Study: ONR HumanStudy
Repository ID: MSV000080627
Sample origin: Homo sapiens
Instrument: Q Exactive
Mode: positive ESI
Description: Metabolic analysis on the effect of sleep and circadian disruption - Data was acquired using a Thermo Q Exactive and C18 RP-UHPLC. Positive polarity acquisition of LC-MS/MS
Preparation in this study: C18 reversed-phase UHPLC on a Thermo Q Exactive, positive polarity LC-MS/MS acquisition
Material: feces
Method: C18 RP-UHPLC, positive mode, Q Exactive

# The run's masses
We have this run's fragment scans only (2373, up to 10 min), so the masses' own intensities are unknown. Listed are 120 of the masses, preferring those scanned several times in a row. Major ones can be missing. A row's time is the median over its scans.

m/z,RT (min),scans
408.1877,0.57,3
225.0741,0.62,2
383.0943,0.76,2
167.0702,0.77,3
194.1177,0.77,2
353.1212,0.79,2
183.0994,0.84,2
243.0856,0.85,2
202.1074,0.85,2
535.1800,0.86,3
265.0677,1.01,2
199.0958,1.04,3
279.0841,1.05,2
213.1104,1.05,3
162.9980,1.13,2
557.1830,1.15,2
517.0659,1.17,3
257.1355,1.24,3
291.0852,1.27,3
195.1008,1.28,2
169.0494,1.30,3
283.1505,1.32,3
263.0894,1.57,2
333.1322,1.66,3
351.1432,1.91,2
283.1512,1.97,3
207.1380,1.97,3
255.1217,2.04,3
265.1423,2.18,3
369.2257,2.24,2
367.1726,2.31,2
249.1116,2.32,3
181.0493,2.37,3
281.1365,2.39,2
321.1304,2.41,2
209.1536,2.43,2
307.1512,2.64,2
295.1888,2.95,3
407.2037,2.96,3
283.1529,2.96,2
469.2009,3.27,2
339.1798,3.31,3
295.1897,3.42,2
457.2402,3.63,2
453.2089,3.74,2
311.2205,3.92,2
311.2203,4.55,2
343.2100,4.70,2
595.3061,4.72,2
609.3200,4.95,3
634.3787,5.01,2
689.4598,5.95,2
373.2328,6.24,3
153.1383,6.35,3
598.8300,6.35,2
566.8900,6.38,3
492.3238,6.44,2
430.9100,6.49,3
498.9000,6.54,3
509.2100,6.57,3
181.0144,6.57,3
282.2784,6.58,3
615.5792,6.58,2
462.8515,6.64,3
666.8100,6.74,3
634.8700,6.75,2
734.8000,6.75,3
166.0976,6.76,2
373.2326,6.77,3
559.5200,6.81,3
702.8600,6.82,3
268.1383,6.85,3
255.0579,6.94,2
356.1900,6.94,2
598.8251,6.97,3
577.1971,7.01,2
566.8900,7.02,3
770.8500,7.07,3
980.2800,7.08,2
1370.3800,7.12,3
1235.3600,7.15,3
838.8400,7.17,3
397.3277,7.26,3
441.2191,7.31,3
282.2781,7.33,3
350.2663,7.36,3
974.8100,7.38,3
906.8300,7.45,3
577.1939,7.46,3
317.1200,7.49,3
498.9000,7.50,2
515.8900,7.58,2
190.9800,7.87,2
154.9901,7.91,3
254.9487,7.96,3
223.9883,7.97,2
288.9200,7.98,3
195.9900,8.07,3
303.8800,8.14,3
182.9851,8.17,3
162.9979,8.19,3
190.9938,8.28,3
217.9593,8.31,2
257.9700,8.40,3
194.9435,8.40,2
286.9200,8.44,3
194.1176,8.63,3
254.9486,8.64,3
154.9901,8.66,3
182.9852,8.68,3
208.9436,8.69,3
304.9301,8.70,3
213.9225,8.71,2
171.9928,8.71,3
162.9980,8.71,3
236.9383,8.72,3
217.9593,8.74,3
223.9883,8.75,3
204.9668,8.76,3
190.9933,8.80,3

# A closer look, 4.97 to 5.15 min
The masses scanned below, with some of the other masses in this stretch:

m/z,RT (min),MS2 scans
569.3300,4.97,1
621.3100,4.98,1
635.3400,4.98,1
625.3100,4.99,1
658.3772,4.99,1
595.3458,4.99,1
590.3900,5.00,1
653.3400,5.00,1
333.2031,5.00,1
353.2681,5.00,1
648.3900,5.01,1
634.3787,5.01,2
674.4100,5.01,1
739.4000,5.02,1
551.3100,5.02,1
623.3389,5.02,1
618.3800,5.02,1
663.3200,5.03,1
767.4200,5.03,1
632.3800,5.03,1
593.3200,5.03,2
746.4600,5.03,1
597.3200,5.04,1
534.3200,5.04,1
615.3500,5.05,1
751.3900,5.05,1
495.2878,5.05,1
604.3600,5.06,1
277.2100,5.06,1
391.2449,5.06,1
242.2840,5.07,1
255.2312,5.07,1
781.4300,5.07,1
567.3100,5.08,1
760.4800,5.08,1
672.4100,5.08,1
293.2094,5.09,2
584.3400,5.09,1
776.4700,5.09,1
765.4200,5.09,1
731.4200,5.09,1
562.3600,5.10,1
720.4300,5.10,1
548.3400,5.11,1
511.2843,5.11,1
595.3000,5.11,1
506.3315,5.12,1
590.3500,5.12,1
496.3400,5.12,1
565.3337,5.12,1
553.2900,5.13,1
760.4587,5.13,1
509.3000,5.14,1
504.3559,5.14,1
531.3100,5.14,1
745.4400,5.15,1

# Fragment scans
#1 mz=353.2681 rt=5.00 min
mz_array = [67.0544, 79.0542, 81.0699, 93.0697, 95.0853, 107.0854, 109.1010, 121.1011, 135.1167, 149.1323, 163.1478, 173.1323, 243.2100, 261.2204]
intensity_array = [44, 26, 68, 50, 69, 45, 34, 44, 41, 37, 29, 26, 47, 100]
A weak lead: MG 18:3, C21H36O4, [M+H]+. Estimated probability 0.57.
Peaks:
  261.2204 C18H29O+ loss of C3H8O3
  243.2100 C18H27+
  173.1323 C13H17+
  163.1478 C12H19+ loss of C9H18O4
  149.1323 C11H17+
  135.1167 C10H15+
  109.1010 C8H13+
  107.0854 C8H11+
  95.0853 C7H11+
  93.0697 C7H9+
  81.0699 C6H9+
  79.0542 C6H7+
  67.0544 C5H7+

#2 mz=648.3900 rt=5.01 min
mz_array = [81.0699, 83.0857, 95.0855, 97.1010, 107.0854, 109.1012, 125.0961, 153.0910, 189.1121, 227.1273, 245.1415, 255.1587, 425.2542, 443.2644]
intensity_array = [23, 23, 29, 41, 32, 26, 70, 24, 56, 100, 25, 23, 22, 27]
Composition C32H58NO12+; not identified further. Estimated probability 0.99.
Peaks:
  443.2644 C23H39O8+
  425.2542 C23H37O7+
  255.1587 C14H23O4+
  227.1273 C12H19O4+
  189.1121 C9H17O4+
  109.1012 C8H13+
  107.0854 C8H11+
  97.1010 C7H13+
  95.0855 C7H11+
  83.0857 C6H11+
  81.0699 C6H9+

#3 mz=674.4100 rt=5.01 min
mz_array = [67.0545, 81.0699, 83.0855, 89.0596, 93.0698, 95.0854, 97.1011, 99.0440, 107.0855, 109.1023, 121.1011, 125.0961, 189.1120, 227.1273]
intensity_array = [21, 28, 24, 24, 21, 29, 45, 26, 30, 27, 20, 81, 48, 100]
Small ions: 109.1023 C8H13+, 107.0855 C8H11+, 97.1011 C7H13+, 95.0854 C7H11+, 93.0698 C7H9+, 89.0596 C4H9O2+, 83.0855 C6H11+, 81.0699 C6H9+, 67.0545 C5H7+. Candidate ion formulas, none certain: C34H60NO12+ 0.12.

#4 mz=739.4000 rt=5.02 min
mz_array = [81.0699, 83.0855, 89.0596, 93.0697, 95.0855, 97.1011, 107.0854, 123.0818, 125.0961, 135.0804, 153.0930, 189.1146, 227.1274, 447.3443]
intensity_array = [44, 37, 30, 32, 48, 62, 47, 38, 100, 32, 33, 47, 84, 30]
Small ions: 107.0854 C8H11+, 97.1011 C7H13+, 95.0855 C7H11+, 93.0697 C7H9+, 89.0596 C4H9O2+, 83.0855 C6H11+, 81.0699 C6H9+.

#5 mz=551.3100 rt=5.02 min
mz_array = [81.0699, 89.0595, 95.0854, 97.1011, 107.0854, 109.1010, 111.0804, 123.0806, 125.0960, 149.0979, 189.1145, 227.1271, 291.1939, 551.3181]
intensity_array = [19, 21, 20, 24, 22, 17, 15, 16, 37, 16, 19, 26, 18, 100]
Ion formula probably C30H48O7P+. This ion alone may not settle the call. Estimated probability 0.77.
Peaks:
  551.3181 precursor
  291.1939 C18H27O3+
  227.1271 C12H19O4+
  111.0804 C7H11O+
  109.1010 C8H13+
  107.0854 C8H11+
  97.1011 C7H13+
  95.0854 C7H11+
  81.0699 C6H9+

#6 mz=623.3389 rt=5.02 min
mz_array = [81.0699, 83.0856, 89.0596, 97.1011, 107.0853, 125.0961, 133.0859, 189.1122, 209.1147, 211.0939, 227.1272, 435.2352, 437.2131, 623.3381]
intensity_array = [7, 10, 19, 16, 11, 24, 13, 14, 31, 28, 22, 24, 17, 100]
C31H52NaO11+; most likely C31H52O11 as [M+Na]+. No structure assigned. This scan alone may not settle the call. Estimated probability 0.76.
Peaks:
  623.3381 precursor
  211.0939 C9H16NaO4+
  209.1147 C10H18NaO3+
  189.1122 C9H17O4+
  133.0859 C6H13O3+
  107.0853 C8H11+
  97.1011 C7H13+
  89.0596 C4H9O2+
  83.0856 C6H11+
  81.0699 C6H9+

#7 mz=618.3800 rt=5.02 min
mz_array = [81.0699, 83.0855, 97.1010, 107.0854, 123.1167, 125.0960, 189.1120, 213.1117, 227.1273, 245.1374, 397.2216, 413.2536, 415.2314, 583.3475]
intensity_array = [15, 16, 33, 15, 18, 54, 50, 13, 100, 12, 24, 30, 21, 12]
Elutes with scan 6, and together they fit one molecule, C31H52O11, as [M+Na]+ there and [M+NH4]+ here. So this ion is probably C31H56NO11+.
Peaks:
  583.3475 C31H51O10+ loss of H2O + NH3
  415.2314 C21H35O8+
  413.2536 C22H37O7+
  397.2216 C21H33O7+
  245.1374 C12H21O5+
  227.1273 C12H19O4+
  213.1117 C11H17O4+
  189.1120 C9H17O4+
  123.1167 C9H15+
  107.0854 C8H11+
  97.1010 C7H13+
  83.0855 C6H11+
  81.0699 C6H9+

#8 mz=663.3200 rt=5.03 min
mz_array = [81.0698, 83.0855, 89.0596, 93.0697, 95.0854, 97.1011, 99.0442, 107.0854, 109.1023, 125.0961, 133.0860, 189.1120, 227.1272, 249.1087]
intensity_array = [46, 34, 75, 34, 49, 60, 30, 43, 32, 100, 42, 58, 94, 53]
Small ions: 109.1023 C8H13+, 107.0854 C8H11+, 97.1011 C7H13+, 95.0854 C7H11+, 93.0697 C7H9+, 89.0596 C4H9O2+, 83.0855 C6H11+, 81.0698 C6H9+. Candidate ion formulas, none certain: C31H51O15+ 0.33.

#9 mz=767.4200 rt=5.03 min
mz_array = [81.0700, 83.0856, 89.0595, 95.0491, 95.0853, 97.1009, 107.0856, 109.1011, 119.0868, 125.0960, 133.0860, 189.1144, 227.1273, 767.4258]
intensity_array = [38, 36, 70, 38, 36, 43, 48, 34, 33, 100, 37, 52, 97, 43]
Small ions: 109.1011 C8H13+, 107.0856 C8H11+, 97.1009 C7H13+, 95.0853 C7H11+, 89.0595 C4H9O2+, 83.0856 C6H11+, 81.0700 C6H9+.

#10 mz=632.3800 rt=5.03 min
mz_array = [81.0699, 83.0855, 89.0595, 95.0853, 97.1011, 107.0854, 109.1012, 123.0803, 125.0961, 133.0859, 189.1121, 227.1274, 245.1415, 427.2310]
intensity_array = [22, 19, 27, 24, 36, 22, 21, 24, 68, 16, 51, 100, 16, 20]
Small ions: 109.1012 C8H13+, 107.0854 C8H11+, 97.1011 C7H13+, 95.0853 C7H11+, 89.0595 C4H9O2+, 83.0855 C6H11+, 81.0699 C6H9+. Candidate ion formulas, none certain: C35H54NO9+ 0.10.

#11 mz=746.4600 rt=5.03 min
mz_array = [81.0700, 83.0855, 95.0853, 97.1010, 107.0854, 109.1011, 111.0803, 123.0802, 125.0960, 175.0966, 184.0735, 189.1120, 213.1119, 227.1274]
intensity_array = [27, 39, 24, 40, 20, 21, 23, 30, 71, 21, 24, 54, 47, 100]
Small ions: 109.1011 C8H13+, 107.0854 C8H11+, 97.1010 C7H13+, 95.0853 C7H11+, 83.0855 C6H11+, 81.0700 C6H9+.

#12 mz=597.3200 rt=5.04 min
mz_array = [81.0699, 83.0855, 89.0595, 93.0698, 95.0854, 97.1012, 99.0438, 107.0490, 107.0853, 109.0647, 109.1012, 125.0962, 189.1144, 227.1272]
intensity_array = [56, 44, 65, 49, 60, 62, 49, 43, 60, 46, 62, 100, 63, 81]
Ion formula probably C29H50NaO11+. This ion alone may not settle the call. Estimated probability 0.64.
Peaks:
  109.1012 C8H13+
  109.0647 C7H9O+
  107.0853 C8H11+
  107.0490 C7H7O+
  99.0438 C5H7O2+
  97.1012 C7H13+
  95.0854 C7H11+
  93.0698 C7H9+
  89.0595 C4H9O2+
  83.0855 C6H11+
  81.0699 C6H9+

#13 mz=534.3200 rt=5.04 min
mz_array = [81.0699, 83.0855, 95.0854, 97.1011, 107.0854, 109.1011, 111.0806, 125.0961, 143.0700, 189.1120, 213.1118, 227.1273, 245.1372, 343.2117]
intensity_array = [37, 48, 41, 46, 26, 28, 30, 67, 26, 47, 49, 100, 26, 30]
Ion formula probably C26H49NO8P+. This ion alone may not settle the call. Estimated probability 0.60.
Peaks:
  245.1372 C12H21O5+
  227.1273 C12H19O4+
  213.1118 C11H17O4+
  189.1120 C9H17O4+
  143.0700 C7H11O3+
  111.0806 C7H11O+
  109.1011 C8H13+
  107.0854 C8H11+
  97.1011 C7H13+
  95.0854 C7H11+
  83.0855 C6H11+
  81.0699 C6H9+

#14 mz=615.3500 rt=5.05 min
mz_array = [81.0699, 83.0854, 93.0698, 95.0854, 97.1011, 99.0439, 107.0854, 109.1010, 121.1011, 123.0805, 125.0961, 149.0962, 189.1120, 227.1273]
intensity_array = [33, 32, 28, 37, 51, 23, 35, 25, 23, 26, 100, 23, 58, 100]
Small ions: 109.1010 C8H13+, 107.0854 C8H11+, 97.1011 C7H13+, 95.0854 C7H11+, 93.0698 C7H9+, 83.0854 C6H11+, 81.0699 C6H9+. Candidate ion formulas, none certain: C35H51O9+ 0.13.

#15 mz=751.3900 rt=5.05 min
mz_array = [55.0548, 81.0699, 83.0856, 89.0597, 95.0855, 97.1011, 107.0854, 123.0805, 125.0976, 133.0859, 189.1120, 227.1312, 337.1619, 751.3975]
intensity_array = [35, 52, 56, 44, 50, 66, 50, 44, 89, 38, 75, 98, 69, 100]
Small ions: 107.0854 C8H11+, 97.1011 C7H13+, 95.0855 C7H11+, 89.0597 C4H9O2+, 83.0856 C6H11+, 81.0699 C6H9+, 55.0548 C4H7+.

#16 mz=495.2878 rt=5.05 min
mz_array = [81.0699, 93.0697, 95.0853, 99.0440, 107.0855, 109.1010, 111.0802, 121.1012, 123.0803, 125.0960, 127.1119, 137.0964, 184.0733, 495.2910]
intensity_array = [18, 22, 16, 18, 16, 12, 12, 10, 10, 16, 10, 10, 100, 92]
Small ions: 109.1010 C8H13+, 107.0855 C8H11+, 95.0853 C7H11+, 93.0697 C7H9+, 81.0699 C6H9+. Candidate ion formulas, none certain: C26H43N2O5S+ 0.21.

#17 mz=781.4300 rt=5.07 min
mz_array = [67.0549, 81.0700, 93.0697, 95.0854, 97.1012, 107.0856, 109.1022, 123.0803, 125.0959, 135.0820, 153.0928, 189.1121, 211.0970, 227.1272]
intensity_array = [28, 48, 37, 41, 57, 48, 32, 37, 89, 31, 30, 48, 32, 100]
Ion formula probably C39H66NaO14+. This ion alone may not settle the call. Estimated probability 0.64.
Peaks:
  211.0970 C11H15O4+
  189.1121 C9H17O4+
  109.1022 C8H13+
  107.0856 C8H11+
  97.1012 C7H13+
  95.0854 C7H11+
  93.0697 C7H9+
  81.0700 C6H9+
  67.0549 C5H7+

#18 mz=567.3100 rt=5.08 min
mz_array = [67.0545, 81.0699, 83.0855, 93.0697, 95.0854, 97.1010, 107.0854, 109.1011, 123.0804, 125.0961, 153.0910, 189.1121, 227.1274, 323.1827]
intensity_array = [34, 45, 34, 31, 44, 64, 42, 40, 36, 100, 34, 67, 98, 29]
Ion formula probably C28H48NaO10+.
Peaks:
  227.1274 C12H19O4+
  189.1121 C9H17O4+
  109.1011 C8H13+
  107.0854 C8H11+
  97.1010 C7H13+
  95.0854 C7H11+
  93.0697 C7H9+
  83.0855 C6H11+
  81.0699 C6H9+
  67.0545 C5H7+

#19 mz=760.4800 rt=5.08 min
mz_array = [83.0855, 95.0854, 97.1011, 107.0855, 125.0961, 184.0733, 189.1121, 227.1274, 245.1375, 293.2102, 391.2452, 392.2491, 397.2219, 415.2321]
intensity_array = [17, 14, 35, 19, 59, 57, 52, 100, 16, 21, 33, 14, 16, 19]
Small ions: 107.0855 C8H11+, 97.1011 C7H13+, 95.0854 C7H11+, 83.0855 C6H11+.

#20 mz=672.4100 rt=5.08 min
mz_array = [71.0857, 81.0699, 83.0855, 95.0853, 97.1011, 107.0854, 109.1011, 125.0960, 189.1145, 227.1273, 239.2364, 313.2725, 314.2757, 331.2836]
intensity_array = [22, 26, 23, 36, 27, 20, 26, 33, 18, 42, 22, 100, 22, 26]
Ion formula probably C31H62NO14+.
Peaks:
  331.2836 C19H39O4+
  313.2725 C19H37O3+
  239.2364 C16H31O+
  227.1273 C12H19O4+
  109.1011 C8H13+
  107.0854 C8H11+
  97.1011 C7H13+
  95.0853 C7H11+
  83.0855 C6H11+
  81.0699 C6H9+
  71.0857 C5H11+

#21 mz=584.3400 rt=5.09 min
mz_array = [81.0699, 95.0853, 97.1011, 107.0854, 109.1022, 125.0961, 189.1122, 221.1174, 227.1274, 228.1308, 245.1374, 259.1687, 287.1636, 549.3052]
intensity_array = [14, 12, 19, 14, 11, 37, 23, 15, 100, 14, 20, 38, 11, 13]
Precursor loses H2O + NH3 to 549.3052. Small ions: 109.1022 C8H13+, 107.0854 C8H11+, 97.1011 C7H13+, 95.0853 C7H11+, 81.0699 C6H9+.

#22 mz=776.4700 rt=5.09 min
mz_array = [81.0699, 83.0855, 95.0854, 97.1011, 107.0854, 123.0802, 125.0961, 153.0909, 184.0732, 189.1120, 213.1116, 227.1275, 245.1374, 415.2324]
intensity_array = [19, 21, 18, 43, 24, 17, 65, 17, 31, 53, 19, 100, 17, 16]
Small ions: 107.0854 C8H11+, 97.1011 C7H13+, 95.0854 C7H11+, 83.0855 C6H11+, 81.0699 C6H9+.

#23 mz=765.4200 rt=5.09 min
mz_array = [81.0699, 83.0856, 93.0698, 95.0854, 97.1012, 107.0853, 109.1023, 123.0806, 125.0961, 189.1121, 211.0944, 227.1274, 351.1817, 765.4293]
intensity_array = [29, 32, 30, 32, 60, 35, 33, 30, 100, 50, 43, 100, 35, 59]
Small ions: 109.1023 C8H13+, 107.0853 C8H11+, 97.1012 C7H13+, 95.0854 C7H11+, 93.0698 C7H9+, 83.0856 C6H11+, 81.0699 C6H9+.

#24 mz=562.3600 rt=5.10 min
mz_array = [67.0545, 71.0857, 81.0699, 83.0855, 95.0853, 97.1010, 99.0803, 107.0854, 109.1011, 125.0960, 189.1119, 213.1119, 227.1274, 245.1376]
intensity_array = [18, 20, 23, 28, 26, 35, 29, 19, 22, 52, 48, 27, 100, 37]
Ion formula probably C28H52NO10+.
Peaks:
  245.1376 C12H21O5+
  227.1274 C12H19O4+
  213.1119 C11H17O4+
  189.1119 C9H17O4+
  109.1011 C8H13+
  107.0854 C8H11+
  99.0803 C6H11O+
  97.1010 C7H13+
  95.0853 C7H11+
  83.0855 C6H11+
  81.0699 C6H9+
  71.0857 C5H11+
  67.0545 C5H7+

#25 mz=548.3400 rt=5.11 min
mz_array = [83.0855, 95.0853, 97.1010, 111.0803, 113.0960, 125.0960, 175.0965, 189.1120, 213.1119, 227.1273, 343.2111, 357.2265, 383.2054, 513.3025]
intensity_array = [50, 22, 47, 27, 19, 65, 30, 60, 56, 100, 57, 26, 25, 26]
Ion formula probably C27H50NO10+.
Peaks:
  513.3025 C27H45O9+ loss of H2O + NH3
  357.2265 C19H33O6+ loss of C8H17NO4
  343.2111 C18H31O6+
  227.1273 C12H19O4+
  213.1119 C11H17O4+
  189.1120 C9H17O4+
  175.0965 C8H15O4+
  113.0960 C7H13O+
  111.0803 C7H11O+
  97.1010 C7H13+
  95.0853 C7H11+
  83.0855 C6H11+

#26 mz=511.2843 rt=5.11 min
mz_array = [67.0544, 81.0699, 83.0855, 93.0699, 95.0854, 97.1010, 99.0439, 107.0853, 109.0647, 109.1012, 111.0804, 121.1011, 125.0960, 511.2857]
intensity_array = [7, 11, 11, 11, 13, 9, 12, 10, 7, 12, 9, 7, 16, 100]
Ion formula probably C25H44NaO9+. This ion alone may not settle the call. Estimated probability 0.53.
Peaks:
  511.2857 precursor
  111.0804 C7H11O+
  109.1012 C8H13+
  109.0647 C7H9O+
  107.0853 C8H11+
  99.0439 C5H7O2+
  97.1010 C7H13+
  95.0854 C7H11+
  93.0699 C7H9+
  83.0855 C6H11+
  81.0699 C6H9+
  67.0544 C5H7+

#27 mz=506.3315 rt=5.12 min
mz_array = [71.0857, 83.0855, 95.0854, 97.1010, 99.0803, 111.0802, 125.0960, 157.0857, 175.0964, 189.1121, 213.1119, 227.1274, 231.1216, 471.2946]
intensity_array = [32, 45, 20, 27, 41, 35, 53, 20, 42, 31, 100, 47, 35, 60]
Ion formula probably C25H48NO9+. Estimated probability 0.59.
Peaks:
  471.2946 C25H43O8+ loss of H2O + NH3
  231.1216 C11H19O5+
  227.1274 C12H19O4+
  213.1119 C11H17O4+
  189.1121 C9H17O4+
  175.0964 C8H15O4+
  157.0857 C8H13O3+
  111.0802 C7H11O+
  99.0803 C6H11O+
  97.1010 C7H13+
  95.0854 C7H11+
  83.0855 C6H11+
  71.0857 C5H11+

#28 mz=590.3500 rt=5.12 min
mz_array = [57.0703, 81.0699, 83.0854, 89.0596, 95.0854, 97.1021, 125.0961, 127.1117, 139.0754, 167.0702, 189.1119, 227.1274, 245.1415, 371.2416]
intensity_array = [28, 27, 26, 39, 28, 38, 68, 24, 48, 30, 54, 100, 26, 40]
Ion formula probably C29H52NO11+. The call may need more than this one scan. Estimated probability 0.53.
Peaks:
  371.2416 C20H35O6+
  227.1274 C12H19O4+
  189.1119 C9H17O4+
  167.0702 C9H11O3+
  139.0754 C8H11O2+
  127.1117 C8H15O+
  97.1021 C7H13+
  95.0854 C7H11+
  89.0596 C4H9O2+
  83.0854 C6H11+
  81.0699 C6H9+
  57.0703 C4H9+

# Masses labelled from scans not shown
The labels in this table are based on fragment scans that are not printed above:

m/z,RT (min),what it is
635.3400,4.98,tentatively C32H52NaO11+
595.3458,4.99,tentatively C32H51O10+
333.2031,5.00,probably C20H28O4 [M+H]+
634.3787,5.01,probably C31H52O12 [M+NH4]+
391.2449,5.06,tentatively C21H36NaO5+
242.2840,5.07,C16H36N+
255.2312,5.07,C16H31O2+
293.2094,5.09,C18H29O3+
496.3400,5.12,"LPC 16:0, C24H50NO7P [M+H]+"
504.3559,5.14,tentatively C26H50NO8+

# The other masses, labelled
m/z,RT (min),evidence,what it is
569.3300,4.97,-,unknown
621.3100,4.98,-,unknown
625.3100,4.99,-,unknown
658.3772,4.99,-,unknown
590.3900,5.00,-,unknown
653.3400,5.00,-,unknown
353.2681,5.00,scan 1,"tentatively MG 18:3, C21H36O4 [M+H]+"
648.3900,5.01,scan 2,C32H58NO12+
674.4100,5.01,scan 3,unknown
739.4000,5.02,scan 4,unknown
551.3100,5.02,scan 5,tentatively C30H48O7P+
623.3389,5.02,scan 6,probably C31H52O11 [M+Na]+
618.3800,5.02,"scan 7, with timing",probably [M+NH4]+ of the molecule that gives 623.3389 (C31H52O11)
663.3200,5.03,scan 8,unknown
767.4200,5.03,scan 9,unknown
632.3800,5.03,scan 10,unknown
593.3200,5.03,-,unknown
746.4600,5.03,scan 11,unknown
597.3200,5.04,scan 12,tentatively C29H50NaO11+
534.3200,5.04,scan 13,tentatively C26H49NO8P+
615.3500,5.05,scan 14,unknown
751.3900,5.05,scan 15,unknown
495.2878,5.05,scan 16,unknown
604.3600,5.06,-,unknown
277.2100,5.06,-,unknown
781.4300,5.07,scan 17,tentatively C39H66NaO14+
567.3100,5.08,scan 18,tentatively C28H48NaO10+
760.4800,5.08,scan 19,unknown
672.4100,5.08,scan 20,tentatively C31H62NO14+
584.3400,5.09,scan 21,unknown
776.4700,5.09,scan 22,unknown
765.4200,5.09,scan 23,unknown
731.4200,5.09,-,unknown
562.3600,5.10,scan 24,tentatively C28H52NO10+
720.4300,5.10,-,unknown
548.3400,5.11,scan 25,tentatively C27H50NO10+
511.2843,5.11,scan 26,tentatively C25H44NaO9+
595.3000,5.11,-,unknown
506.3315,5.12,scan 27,tentatively C25H48NO9+
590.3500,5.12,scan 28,tentatively C29H52NO11+
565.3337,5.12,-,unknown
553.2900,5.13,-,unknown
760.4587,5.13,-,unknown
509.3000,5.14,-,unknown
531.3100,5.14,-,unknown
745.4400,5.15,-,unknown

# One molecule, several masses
- At 5.02 min, 2 masses probably come from one molecule, C31H52O11: 623.3389 [M+Na]+ and 618.3800 [M+NH4]+.